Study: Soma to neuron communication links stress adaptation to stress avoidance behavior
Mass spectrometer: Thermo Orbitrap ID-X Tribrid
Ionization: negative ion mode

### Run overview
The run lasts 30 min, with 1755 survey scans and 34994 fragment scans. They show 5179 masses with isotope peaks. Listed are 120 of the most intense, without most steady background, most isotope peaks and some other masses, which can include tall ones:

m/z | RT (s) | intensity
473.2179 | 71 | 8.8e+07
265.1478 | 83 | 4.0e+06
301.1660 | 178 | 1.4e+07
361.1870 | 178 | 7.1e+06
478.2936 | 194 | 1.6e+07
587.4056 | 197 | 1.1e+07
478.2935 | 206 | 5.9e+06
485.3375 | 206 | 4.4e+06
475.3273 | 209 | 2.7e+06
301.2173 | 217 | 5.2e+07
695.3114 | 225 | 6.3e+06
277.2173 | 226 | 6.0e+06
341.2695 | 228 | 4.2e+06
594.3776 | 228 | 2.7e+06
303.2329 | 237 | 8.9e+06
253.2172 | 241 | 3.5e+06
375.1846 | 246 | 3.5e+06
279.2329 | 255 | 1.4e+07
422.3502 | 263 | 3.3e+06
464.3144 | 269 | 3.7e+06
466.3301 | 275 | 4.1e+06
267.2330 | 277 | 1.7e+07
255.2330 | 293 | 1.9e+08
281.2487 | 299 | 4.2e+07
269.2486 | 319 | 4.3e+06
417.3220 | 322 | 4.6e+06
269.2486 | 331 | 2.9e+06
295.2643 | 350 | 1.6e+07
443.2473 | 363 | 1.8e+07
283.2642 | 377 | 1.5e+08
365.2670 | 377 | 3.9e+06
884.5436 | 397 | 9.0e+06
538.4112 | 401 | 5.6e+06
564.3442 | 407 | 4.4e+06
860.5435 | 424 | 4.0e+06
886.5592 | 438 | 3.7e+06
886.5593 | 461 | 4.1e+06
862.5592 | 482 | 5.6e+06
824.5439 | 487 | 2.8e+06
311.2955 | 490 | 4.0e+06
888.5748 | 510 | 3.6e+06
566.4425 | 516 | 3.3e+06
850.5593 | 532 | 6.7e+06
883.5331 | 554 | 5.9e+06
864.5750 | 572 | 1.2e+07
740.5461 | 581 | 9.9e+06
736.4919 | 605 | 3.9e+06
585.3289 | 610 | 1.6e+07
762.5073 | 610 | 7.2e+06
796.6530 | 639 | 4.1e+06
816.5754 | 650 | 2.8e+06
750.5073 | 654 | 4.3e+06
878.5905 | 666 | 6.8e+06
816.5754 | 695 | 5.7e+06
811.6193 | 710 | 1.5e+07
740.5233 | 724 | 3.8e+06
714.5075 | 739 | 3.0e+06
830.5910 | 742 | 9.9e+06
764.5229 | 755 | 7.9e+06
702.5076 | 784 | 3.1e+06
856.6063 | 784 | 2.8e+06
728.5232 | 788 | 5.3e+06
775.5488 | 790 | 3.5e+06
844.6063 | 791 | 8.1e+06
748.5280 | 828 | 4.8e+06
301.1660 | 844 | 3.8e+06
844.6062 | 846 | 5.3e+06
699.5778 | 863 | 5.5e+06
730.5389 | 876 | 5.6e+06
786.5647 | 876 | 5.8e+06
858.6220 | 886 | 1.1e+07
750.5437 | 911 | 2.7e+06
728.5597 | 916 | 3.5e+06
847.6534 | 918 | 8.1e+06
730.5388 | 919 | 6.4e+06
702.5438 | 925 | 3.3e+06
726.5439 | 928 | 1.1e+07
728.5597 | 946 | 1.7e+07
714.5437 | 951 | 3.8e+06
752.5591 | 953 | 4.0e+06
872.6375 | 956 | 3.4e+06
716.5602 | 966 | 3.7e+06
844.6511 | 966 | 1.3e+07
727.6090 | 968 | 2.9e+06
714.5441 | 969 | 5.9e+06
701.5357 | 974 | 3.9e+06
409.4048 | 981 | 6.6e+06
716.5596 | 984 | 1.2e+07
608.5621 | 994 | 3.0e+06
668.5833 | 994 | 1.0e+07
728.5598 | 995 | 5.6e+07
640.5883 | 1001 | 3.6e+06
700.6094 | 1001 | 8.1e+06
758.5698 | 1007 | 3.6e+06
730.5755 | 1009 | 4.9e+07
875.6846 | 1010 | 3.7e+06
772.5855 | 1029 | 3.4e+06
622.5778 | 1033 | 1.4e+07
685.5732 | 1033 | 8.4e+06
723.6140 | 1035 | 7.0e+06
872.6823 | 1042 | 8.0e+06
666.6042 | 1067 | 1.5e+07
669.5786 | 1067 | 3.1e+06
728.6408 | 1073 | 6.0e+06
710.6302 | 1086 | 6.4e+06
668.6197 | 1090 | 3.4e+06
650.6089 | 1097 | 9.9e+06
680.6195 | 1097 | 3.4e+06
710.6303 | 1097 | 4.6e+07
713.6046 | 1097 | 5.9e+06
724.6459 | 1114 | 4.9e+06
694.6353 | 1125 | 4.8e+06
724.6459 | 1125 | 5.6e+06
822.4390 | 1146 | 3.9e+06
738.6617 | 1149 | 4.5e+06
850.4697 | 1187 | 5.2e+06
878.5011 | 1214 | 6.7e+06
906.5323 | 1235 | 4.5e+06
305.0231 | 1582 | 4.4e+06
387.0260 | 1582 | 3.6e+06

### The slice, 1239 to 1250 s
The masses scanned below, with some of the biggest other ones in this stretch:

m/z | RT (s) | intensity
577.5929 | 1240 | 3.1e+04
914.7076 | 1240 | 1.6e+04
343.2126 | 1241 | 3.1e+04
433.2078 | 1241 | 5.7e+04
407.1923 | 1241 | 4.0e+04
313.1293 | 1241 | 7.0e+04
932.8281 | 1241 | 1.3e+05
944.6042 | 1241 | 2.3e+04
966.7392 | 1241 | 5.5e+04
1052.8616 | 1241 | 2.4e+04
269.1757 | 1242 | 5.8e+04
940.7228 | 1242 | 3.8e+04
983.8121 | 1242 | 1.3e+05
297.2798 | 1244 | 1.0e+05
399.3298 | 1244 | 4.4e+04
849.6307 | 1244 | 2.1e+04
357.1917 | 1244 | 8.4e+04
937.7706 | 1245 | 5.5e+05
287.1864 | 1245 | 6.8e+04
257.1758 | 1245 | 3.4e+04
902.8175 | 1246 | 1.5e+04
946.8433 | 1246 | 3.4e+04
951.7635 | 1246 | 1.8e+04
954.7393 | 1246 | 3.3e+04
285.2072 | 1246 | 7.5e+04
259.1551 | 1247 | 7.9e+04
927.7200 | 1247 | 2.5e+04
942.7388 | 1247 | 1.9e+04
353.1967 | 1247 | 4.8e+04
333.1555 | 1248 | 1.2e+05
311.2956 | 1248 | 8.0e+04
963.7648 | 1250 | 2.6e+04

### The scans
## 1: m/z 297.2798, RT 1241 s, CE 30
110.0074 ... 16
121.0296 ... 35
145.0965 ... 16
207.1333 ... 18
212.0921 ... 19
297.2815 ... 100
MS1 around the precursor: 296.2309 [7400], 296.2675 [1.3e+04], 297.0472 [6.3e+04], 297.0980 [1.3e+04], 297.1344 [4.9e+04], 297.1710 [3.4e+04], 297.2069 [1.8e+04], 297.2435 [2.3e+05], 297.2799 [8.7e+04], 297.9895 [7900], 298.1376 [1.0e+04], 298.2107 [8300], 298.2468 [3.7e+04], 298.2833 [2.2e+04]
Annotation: Best ion formula, uncertain: C19H37O2-. This scan alone may not settle the call. The spectrum may be mixed.

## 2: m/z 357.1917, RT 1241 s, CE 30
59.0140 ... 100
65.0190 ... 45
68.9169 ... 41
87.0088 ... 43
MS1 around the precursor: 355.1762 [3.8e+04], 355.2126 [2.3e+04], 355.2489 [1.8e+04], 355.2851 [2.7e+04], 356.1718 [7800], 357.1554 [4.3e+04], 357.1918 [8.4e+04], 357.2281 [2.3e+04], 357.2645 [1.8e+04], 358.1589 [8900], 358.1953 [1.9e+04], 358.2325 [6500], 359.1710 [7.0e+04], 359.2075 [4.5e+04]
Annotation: Best ion formula, uncertain: C18H29O7-. The spectrum may be mixed.
Peaks:
- 87.0088 C3H3O3-
- 59.0140 C2H3O2-

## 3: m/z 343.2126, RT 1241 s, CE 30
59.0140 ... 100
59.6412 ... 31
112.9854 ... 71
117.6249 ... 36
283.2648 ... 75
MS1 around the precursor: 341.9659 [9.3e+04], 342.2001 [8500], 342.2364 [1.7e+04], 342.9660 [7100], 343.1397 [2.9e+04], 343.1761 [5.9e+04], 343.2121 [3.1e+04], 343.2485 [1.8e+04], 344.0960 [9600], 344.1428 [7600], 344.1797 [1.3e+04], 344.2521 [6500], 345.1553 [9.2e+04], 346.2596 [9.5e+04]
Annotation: Best ion formula, uncertain: C18H31O6-. This scan alone may not settle the call. Much of the strong signal is not assigned to this ion. The spectrum may be mixed.

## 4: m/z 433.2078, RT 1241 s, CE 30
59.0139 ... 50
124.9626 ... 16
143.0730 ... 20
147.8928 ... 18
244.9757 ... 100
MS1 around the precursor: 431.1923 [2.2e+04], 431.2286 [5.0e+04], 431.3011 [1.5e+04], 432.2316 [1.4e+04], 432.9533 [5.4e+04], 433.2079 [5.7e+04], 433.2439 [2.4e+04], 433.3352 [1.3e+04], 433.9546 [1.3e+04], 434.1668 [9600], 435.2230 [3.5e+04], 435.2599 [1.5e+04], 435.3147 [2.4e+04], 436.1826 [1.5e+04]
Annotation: Best ion formula, uncertain: C20H33O10-. This scan alone may not settle the call. Much of the strong signal is not assigned to this ion. The spectrum may be mixed.

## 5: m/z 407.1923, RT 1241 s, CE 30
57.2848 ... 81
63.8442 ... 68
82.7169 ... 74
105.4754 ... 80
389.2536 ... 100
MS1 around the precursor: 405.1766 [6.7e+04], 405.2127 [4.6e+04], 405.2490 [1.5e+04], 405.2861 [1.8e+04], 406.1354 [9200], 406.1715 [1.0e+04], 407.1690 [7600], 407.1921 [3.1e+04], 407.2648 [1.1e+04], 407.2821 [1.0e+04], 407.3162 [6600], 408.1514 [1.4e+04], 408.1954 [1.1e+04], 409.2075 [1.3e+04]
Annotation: Best ion formula, uncertain: C18H31O10-. This scan alone may not settle the call. Much of the strong signal is not assigned to this ion. The spectrum may be mixed.

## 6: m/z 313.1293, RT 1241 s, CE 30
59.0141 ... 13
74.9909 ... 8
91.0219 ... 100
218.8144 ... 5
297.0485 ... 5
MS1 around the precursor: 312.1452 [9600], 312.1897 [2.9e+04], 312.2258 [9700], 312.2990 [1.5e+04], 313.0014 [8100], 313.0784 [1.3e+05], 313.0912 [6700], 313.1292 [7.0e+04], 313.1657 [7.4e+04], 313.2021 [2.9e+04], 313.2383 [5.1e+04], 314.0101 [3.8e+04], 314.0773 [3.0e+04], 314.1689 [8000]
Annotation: Best ion formula, uncertain: C15H21O7-. Another ion of the same compound would help confirm this. Much of the strong signal is not assigned to this ion. The spectrum may be mixed.

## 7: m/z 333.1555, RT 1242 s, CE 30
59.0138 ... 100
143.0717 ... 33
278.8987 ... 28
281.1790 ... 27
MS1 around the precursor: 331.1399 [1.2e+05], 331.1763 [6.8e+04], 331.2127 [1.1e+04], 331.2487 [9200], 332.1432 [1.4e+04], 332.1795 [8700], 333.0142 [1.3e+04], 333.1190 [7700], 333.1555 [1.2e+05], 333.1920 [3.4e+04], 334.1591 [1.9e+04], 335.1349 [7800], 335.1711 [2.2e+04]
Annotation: Best ion formula, uncertain: C15H25O8-.
Peaks:
- 143.0717 C7H11O3-
- 59.0138 C2H3O2-

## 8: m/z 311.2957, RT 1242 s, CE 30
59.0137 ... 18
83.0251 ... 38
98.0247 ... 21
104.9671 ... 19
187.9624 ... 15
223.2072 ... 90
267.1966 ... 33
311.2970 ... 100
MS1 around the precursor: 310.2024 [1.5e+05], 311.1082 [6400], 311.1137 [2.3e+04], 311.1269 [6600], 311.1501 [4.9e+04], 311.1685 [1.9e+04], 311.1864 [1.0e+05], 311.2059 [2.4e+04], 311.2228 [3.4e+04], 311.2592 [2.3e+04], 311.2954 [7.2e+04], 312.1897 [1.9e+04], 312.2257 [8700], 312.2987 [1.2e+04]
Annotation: Likely formula C20H40O2 ([M-H]-, ion C20H39O2-). The spectrum may be mixed.

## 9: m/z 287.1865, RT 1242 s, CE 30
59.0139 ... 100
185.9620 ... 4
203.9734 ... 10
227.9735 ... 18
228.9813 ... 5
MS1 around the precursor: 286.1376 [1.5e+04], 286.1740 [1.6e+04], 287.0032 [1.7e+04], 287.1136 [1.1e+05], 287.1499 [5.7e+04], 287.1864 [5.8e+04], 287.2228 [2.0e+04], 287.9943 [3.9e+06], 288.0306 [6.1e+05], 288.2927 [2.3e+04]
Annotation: Best ion formula, uncertain: C15H27O5-. Another ion of the same compound would help confirm this. The spectrum may be mixed.
Peaks:
- 59.0139 C2H3O2-

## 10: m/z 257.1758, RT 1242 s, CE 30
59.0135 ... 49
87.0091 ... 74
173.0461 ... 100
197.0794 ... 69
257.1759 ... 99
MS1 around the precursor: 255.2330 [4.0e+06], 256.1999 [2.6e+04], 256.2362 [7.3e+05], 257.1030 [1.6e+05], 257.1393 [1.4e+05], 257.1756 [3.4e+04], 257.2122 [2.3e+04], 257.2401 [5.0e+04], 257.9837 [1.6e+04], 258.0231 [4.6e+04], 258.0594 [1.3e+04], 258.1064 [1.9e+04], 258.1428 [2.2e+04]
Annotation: Best ion formula, uncertain: C14H25O4-. The spectrum may be mixed.

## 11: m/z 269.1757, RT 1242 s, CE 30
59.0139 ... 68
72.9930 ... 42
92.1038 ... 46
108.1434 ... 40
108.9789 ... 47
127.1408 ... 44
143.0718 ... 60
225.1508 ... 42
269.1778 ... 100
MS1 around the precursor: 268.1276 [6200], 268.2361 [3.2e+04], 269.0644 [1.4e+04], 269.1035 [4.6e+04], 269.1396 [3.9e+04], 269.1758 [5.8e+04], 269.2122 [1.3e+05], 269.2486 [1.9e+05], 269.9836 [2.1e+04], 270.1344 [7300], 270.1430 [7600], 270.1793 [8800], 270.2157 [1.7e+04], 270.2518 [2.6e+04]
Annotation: Ion formula C15H25O4-; adduct and structure open. The spectrum may be mixed.

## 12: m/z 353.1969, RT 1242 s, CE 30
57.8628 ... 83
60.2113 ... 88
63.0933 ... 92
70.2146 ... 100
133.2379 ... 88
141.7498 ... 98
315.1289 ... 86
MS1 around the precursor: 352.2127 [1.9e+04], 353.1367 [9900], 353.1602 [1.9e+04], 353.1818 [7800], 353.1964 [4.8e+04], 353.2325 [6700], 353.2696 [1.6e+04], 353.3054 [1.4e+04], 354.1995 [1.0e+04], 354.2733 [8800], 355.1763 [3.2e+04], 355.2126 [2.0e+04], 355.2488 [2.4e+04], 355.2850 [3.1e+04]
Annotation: Ion formula C19H29O6-; adduct and structure open. This scan alone may not settle the call. Much of the strong signal is not assigned to this ion. The spectrum may be mixed.

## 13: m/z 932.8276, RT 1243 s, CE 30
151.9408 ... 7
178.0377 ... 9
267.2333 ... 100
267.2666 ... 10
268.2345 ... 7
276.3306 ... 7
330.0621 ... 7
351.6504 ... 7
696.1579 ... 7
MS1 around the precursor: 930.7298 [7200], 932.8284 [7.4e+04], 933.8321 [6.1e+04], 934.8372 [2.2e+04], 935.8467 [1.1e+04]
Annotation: Best ion formula, uncertain: C58H110NO7-. This scan alone may not settle the call.
Peaks:
- 267.2333 C17H31O2-

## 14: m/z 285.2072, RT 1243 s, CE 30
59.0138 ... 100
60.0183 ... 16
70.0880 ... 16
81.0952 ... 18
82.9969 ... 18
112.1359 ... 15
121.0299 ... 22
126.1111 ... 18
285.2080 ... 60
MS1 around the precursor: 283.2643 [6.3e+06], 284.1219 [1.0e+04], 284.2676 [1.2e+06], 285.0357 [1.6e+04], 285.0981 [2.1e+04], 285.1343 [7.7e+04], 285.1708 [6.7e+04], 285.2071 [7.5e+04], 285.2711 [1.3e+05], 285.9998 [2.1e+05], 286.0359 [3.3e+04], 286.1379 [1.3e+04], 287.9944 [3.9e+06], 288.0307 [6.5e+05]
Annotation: Best ion formula, uncertain: C16H29O4-. The spectrum may be mixed.
Peaks:
- 285.2080 precursor
- 121.0299 C7H5O2-
- 59.0138 C2H3O2-

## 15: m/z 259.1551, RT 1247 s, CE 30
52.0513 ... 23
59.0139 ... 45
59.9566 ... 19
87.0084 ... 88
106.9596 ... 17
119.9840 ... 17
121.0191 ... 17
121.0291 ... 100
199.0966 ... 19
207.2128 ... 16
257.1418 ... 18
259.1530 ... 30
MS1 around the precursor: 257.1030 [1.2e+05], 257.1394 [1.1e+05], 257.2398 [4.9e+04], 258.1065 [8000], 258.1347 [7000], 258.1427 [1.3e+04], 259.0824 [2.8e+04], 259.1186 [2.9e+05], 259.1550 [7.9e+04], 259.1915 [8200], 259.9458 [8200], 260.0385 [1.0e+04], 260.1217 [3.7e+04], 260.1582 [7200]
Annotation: Ion formula C13H23O5-; adduct and structure open. This scan alone may not settle the call. The spectrum may be mixed.
Peaks:
- 259.1530 precursor
- 121.0291 C7H5O2-
- 87.0084 C3H3O3-
- 59.0139 C2H3O2-

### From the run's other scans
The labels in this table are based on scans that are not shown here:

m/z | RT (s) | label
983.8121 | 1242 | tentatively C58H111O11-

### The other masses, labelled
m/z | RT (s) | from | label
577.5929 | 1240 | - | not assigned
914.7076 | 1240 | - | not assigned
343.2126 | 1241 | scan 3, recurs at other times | tentatively C18H31O6- (the spectrum may be mixed) (perhaps background, or a peak's tail)
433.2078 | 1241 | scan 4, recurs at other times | tentatively C20H33O10- (the spectrum may be mixed) (perhaps background, or a peak's tail)
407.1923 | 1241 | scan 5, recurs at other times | tentatively C18H31O10- (the spectrum may be mixed) (perhaps background, or a peak's tail)
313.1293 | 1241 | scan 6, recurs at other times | tentatively C15H21O7- (the spectrum may be mixed) (perhaps background, or a peak's tail)
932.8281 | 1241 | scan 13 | tentatively C58H110NO7-
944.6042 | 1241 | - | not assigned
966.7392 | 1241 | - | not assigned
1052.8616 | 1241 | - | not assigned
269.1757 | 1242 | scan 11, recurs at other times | probably C15H25O4- (the spectrum may be mixed) (perhaps background, or a peak's tail)
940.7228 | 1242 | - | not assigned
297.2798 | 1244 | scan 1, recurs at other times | tentatively C19H37O2- (the spectrum may be mixed) (perhaps background, or a peak's tail)
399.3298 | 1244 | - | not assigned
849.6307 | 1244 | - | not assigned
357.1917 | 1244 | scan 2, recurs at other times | tentatively C18H29O7- (the spectrum may be mixed) (perhaps background, or a peak's tail)
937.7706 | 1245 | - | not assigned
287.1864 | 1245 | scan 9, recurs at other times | tentatively C15H27O5- (the spectrum may be mixed) (perhaps background, or a peak's tail)
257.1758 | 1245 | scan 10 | tentatively C14H25O4- (the spectrum may be mixed)
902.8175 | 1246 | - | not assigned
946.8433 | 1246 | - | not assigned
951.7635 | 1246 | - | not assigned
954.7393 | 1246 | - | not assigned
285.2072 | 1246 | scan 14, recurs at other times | tentatively C16H29O4- (the spectrum may be mixed) (perhaps background, or a peak's tail)
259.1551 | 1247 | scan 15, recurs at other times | probably C13H23O5- (the spectrum may be mixed) (perhaps background, or a peak's tail)
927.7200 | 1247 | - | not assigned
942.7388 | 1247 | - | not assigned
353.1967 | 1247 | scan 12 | probably C19H29O6- (the spectrum may be mixed)
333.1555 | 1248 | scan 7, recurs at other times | tentatively C15H25O8- (perhaps background, or a peak's tail)
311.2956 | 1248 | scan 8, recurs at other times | probably C20H40O2 [M-H]- (the spectrum may be mixed) (perhaps background, or a peak's tail)
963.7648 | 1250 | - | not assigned